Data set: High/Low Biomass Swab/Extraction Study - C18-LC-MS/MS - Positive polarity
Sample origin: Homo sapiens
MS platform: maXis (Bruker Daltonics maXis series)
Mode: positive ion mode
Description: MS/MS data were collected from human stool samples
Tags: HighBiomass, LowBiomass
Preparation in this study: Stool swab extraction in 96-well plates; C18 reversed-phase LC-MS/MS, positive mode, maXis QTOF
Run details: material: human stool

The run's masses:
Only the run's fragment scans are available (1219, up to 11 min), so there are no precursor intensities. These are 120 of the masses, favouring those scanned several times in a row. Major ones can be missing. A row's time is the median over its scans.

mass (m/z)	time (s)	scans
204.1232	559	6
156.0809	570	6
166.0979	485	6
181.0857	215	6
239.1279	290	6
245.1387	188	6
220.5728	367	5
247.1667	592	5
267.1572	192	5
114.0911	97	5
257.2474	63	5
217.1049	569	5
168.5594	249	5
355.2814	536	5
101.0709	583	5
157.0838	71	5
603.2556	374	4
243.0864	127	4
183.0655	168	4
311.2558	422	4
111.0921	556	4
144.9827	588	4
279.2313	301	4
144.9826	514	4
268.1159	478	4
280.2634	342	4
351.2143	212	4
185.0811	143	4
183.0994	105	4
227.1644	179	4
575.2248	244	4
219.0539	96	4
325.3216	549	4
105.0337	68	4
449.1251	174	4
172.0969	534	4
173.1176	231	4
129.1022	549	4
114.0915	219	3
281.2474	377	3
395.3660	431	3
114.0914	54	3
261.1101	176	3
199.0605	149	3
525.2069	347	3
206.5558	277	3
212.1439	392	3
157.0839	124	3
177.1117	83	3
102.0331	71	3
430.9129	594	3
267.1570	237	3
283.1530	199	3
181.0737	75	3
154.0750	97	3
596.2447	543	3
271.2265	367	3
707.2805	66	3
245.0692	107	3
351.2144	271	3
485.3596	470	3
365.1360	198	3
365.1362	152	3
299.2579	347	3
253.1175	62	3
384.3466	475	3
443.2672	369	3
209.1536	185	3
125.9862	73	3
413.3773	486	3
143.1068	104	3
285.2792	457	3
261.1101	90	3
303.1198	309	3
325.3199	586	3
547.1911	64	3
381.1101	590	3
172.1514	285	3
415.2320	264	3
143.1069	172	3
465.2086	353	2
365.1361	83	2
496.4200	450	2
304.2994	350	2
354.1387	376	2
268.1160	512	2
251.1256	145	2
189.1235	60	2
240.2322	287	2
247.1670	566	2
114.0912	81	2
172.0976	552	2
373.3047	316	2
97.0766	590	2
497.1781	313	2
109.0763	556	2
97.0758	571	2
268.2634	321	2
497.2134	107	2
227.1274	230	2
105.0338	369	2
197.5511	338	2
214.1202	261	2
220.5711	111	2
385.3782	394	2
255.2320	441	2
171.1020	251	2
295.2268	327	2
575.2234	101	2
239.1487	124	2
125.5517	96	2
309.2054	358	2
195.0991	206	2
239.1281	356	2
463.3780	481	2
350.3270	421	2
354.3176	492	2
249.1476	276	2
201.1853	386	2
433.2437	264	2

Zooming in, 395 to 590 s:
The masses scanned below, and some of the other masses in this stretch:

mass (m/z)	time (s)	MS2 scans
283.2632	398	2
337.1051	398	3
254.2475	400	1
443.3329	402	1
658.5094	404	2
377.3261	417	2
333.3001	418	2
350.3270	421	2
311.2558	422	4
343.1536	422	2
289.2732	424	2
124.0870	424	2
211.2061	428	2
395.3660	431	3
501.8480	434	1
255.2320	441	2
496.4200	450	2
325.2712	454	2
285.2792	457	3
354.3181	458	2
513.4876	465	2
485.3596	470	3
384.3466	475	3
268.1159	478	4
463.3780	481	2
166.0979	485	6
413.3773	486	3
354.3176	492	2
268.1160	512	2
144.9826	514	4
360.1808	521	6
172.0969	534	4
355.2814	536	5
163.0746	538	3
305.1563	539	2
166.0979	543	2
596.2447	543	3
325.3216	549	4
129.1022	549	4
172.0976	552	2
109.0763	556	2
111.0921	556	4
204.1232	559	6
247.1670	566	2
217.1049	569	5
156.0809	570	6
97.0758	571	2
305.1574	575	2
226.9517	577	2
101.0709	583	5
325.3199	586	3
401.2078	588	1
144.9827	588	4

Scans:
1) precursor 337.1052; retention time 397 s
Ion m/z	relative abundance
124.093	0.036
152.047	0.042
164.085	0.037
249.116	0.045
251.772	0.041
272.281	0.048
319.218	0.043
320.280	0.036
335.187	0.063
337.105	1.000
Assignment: Ion formula probably C18H18NaO5+. This ion alone may not settle the call.

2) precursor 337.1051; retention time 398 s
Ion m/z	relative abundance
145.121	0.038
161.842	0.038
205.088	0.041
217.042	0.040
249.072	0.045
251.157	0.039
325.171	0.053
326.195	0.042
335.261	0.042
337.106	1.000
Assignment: Ion formula probably C18H18NaO5+. This ion alone may not settle the call.

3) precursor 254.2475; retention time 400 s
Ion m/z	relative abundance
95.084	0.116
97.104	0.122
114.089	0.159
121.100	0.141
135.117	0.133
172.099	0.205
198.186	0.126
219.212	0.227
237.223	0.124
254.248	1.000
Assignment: Probably FA 16:1 amide, C16H31NO, as [M+H]+.

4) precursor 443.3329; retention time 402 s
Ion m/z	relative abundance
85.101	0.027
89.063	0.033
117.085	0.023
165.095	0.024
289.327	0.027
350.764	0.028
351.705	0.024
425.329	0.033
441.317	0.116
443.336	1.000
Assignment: Ion formula probably C23H48NaO6+. This ion alone may not settle the call.

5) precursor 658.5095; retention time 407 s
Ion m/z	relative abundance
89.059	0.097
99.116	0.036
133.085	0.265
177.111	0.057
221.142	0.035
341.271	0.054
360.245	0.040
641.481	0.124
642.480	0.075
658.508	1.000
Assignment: Ion formula probably C33H72NO11+. Confidence 0.74.
Assigned peaks: 89.059: C4H9O2+; 99.116: C7H15+; 133.085: C6H13O3+; 177.111: C8H17O4+; 341.271: C20H37O4+; 641.481: C33H69O11+; 642.480: C32H68NO11+; 658.508: precursor

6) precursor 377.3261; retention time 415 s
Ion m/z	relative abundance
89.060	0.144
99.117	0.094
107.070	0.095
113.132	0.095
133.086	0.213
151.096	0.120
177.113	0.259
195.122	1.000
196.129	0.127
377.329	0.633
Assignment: Likely formula C21H44O5 ([M+H]+, ion C21H45O5+). Confidence 0.92.
Possible structures for C21H44O5 [M+H]+ (probability): 2-[2-[2-(2-tridecoxyethoxy)ethoxy]ethoxy]ethanol, CCCCCCCCCCCCCOCCOCCOCCOCCO 0.43; 2-[2-[2-[2-(11-methyldodecoxy)ethoxy]ethoxy]ethoxy]ethanol, CC(C)CCCCCCCCCCOCCOCCOCCOCCO 0.05; something else 0.52
Assigned peaks: 99.117: C7H15+; 107.070: C4H11O3+; 113.132: C8H17+; 151.096: C6H15O4+; 195.122: C8H19O5+; 377.329: precursor

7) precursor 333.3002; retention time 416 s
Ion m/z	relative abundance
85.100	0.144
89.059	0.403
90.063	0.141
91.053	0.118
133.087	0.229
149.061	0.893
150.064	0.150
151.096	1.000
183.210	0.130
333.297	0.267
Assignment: Likely formula C19H40O4 ([M+H]+, ion C19H41O4+). Confidence 0.79.
Possible structures for C19H40O4 [M+H]+ (probability): 2-[2-(2-tridecoxyethoxy)ethoxy]ethanol, CCCCCCCCCCCCCOCCOCCOCCO 0.38; 2-[2-[2-(2-pentyloctoxy)ethoxy]ethoxy]ethanol, CCCCCCC(CCCCC)COCCOCCOCCO 0.04; 2-[2-(2-tridecan-5-yloxyethoxy)ethoxy]ethanol, CCCCCCCCC(CCCC)OCCOCCOCCO 0.04; 1-[2-[2-(2-hexoxyethoxy)ethoxy]ethoxy]heptane, CCCCCCCOCCOCCOCCOCCCCCC 0.04; 2-[2-(2-tridecan-6-yloxyethoxy)ethoxy]ethanol, CCCCCCCC(CCCCC)OCCOCCOCCO 0.03; something else 0.47
Assigned peaks: 85.100: C6H13+; 91.053: C7H7+; 151.096: C6H15O4+; 183.210: C13H27+; 333.297: precursor

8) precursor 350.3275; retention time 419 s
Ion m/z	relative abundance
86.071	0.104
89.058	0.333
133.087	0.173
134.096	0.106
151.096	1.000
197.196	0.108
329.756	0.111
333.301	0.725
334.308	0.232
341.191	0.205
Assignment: Elutes with scan 7, and the two masses fit one molecule, C19H40O4, as [M+H]+ there and [M+NH4]+ here. Tentatively 2-[2-(2-tridecoxyethoxy)ethoxy]ethanol, CCCCCCCCCCCCCOCCOCCOCCO or a related isomer (C19H40O4, [M+NH4]+). Confidence 0.69.
Assigned peaks: 151.096: C6H15O4+; 333.301: C19H41O4+

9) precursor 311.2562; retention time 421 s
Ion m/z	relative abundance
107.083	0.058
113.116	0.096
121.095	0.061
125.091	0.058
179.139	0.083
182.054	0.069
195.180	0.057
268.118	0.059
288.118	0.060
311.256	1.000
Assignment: Ion formula probably C17H36NaO3+. This ion alone may not settle the call.

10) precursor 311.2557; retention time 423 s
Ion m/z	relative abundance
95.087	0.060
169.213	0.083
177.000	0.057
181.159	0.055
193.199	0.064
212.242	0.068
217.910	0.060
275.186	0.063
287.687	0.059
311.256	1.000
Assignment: The ion is C17H36NaO3+. This ion alone may not settle the call.

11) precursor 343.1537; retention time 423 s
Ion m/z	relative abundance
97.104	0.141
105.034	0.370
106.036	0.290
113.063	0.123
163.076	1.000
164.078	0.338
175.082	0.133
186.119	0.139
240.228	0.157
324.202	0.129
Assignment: [M+H]+ of C20H22O5; probably Di(propylene glycol) dibenzoate, CC(COCC(C)OC(=O)c1ccccc1)OC(=O)c1ccccc1 or a near isomer. Much of the strong signal is not assigned to this ion.

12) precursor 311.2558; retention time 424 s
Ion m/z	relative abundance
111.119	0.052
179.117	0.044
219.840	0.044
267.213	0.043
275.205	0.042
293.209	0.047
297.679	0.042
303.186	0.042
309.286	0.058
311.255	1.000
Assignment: The ion is C17H36NaO3+. This ion alone may not settle the call.

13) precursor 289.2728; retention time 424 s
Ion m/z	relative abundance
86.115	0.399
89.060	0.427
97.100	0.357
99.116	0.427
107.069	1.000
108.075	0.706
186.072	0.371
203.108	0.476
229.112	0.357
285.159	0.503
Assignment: Ion formula probably C17H37O3+. A better scan would help confirm this. Much of the strong signal is not assigned to this ion.

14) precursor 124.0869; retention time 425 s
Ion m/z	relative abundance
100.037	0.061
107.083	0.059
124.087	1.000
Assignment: Ion formula probably C6H10N3+. A better scan would help confirm this.

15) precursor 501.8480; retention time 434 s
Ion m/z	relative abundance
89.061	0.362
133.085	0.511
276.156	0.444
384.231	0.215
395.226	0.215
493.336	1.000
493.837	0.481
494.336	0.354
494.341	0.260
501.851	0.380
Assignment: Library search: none. Formula: undetermined. Fragments with one fitting formula: 89.061 C4H9O2+.

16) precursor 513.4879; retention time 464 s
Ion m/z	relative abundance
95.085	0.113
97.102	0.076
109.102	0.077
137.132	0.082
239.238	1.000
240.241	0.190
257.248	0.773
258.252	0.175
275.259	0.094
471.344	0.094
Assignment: The ion is C32H65O4+. Confidence 1.00.
Assigned peaks: 95.085: C7H11+; 97.102: C7H13+; 109.102: C8H13+; 137.132: C10H17+; 239.238: C16H31O+; 257.248: C16H33O2+; 275.259: C16H35O3+

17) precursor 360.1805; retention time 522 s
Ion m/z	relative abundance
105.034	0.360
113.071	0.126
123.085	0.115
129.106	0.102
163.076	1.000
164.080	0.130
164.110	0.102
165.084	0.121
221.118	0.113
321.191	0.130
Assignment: The ion is C20H26NO5+. Confidence 0.93.
Assigned peaks: 105.034: C7H5O+; 163.076: C10H11O2+; 221.118: C13H17O3+

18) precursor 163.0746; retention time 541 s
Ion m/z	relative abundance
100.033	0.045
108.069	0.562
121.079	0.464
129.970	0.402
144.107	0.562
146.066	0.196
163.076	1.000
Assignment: Ion formula probably C10H11O2+. A better scan would help confirm this.

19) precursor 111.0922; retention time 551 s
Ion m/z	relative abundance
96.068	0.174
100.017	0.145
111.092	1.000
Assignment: The ion is C6H11N2+. Confidence 0.99.

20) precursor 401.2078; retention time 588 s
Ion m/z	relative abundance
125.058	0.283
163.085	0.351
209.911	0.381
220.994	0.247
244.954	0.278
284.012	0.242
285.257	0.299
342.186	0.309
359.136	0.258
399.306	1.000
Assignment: Ion formula probably C22H29N2O5+. This ion alone may not settle the call. Much of the strong signal is not assigned to this ion.

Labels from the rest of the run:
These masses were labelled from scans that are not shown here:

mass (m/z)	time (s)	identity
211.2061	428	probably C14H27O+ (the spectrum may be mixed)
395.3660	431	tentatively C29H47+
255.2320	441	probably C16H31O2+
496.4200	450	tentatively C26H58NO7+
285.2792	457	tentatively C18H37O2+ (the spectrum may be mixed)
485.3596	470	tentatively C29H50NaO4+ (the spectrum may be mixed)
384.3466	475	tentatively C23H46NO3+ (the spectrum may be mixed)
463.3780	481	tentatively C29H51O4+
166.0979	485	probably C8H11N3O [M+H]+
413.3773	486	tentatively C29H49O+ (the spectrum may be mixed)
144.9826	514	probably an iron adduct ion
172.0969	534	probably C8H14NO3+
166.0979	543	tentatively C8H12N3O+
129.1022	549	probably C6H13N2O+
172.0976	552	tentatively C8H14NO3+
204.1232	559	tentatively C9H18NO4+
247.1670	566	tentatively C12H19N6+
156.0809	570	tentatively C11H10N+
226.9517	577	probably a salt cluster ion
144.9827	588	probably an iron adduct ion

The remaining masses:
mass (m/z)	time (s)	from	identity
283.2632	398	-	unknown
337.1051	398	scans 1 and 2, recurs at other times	tentatively C18H18NaO5+ (perhaps background, or a peak's tail)
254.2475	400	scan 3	likely FA 16:1 amide, C16H31NO [M+H]+
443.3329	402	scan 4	tentatively C23H48NaO6+
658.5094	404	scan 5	tentatively C33H72NO11+
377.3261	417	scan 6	probably C21H44O5 [M+H]+, in a PEG-type series, so probably a contaminant
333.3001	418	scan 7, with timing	probably [M+H]+ of the molecule that gives 350.3270 (tentatively 2-[2-(2-tridecoxyethoxy)ethoxy]ethanol or an isomer), usually a lab contaminant
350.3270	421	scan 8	tentatively 2-[2-(2-tridecoxyethoxy)ethoxy]ethanol or an isomer, C19H40O4 [M+NH4]+, usually a lab contaminant
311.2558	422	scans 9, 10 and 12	tentatively C17H36NaO3+
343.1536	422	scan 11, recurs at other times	likely Di(propylene glycol) dibenzoate or an isomer, C20H22O5 [M+H]+ (the spectrum may be mixed), usually a lab contaminant (perhaps background, or a peak's tail)
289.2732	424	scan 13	tentatively C17H37O3+ (the spectrum may be mixed), in a PEG-type series, so probably a contaminant
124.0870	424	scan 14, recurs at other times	tentatively C6H10N3+ (perhaps background, or a peak's tail)
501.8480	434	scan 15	unknown
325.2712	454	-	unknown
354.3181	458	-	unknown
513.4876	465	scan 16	C32H65O4+
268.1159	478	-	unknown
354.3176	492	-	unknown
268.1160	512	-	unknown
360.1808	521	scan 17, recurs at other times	C20H26NO5+ (perhaps background, or a peak's tail)
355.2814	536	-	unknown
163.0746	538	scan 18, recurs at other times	tentatively C10H11O2+ (perhaps background, or a peak's tail)
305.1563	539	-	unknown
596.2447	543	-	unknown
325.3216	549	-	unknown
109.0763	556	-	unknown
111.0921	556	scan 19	C6H11N2+
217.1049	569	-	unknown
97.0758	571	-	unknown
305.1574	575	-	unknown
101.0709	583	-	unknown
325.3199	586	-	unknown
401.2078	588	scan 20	tentatively C22H29N2O5+ (the spectrum may be mixed)

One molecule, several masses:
- At 421 s, 2 masses probably come from one molecule, tentatively 2-[2-(2-tridecoxyethoxy)ethoxy]ethanol or an isomer (C19H40O4), usually a lab contaminant: 350.3270 [M+NH4]+ and 333.3001 [M+H]+.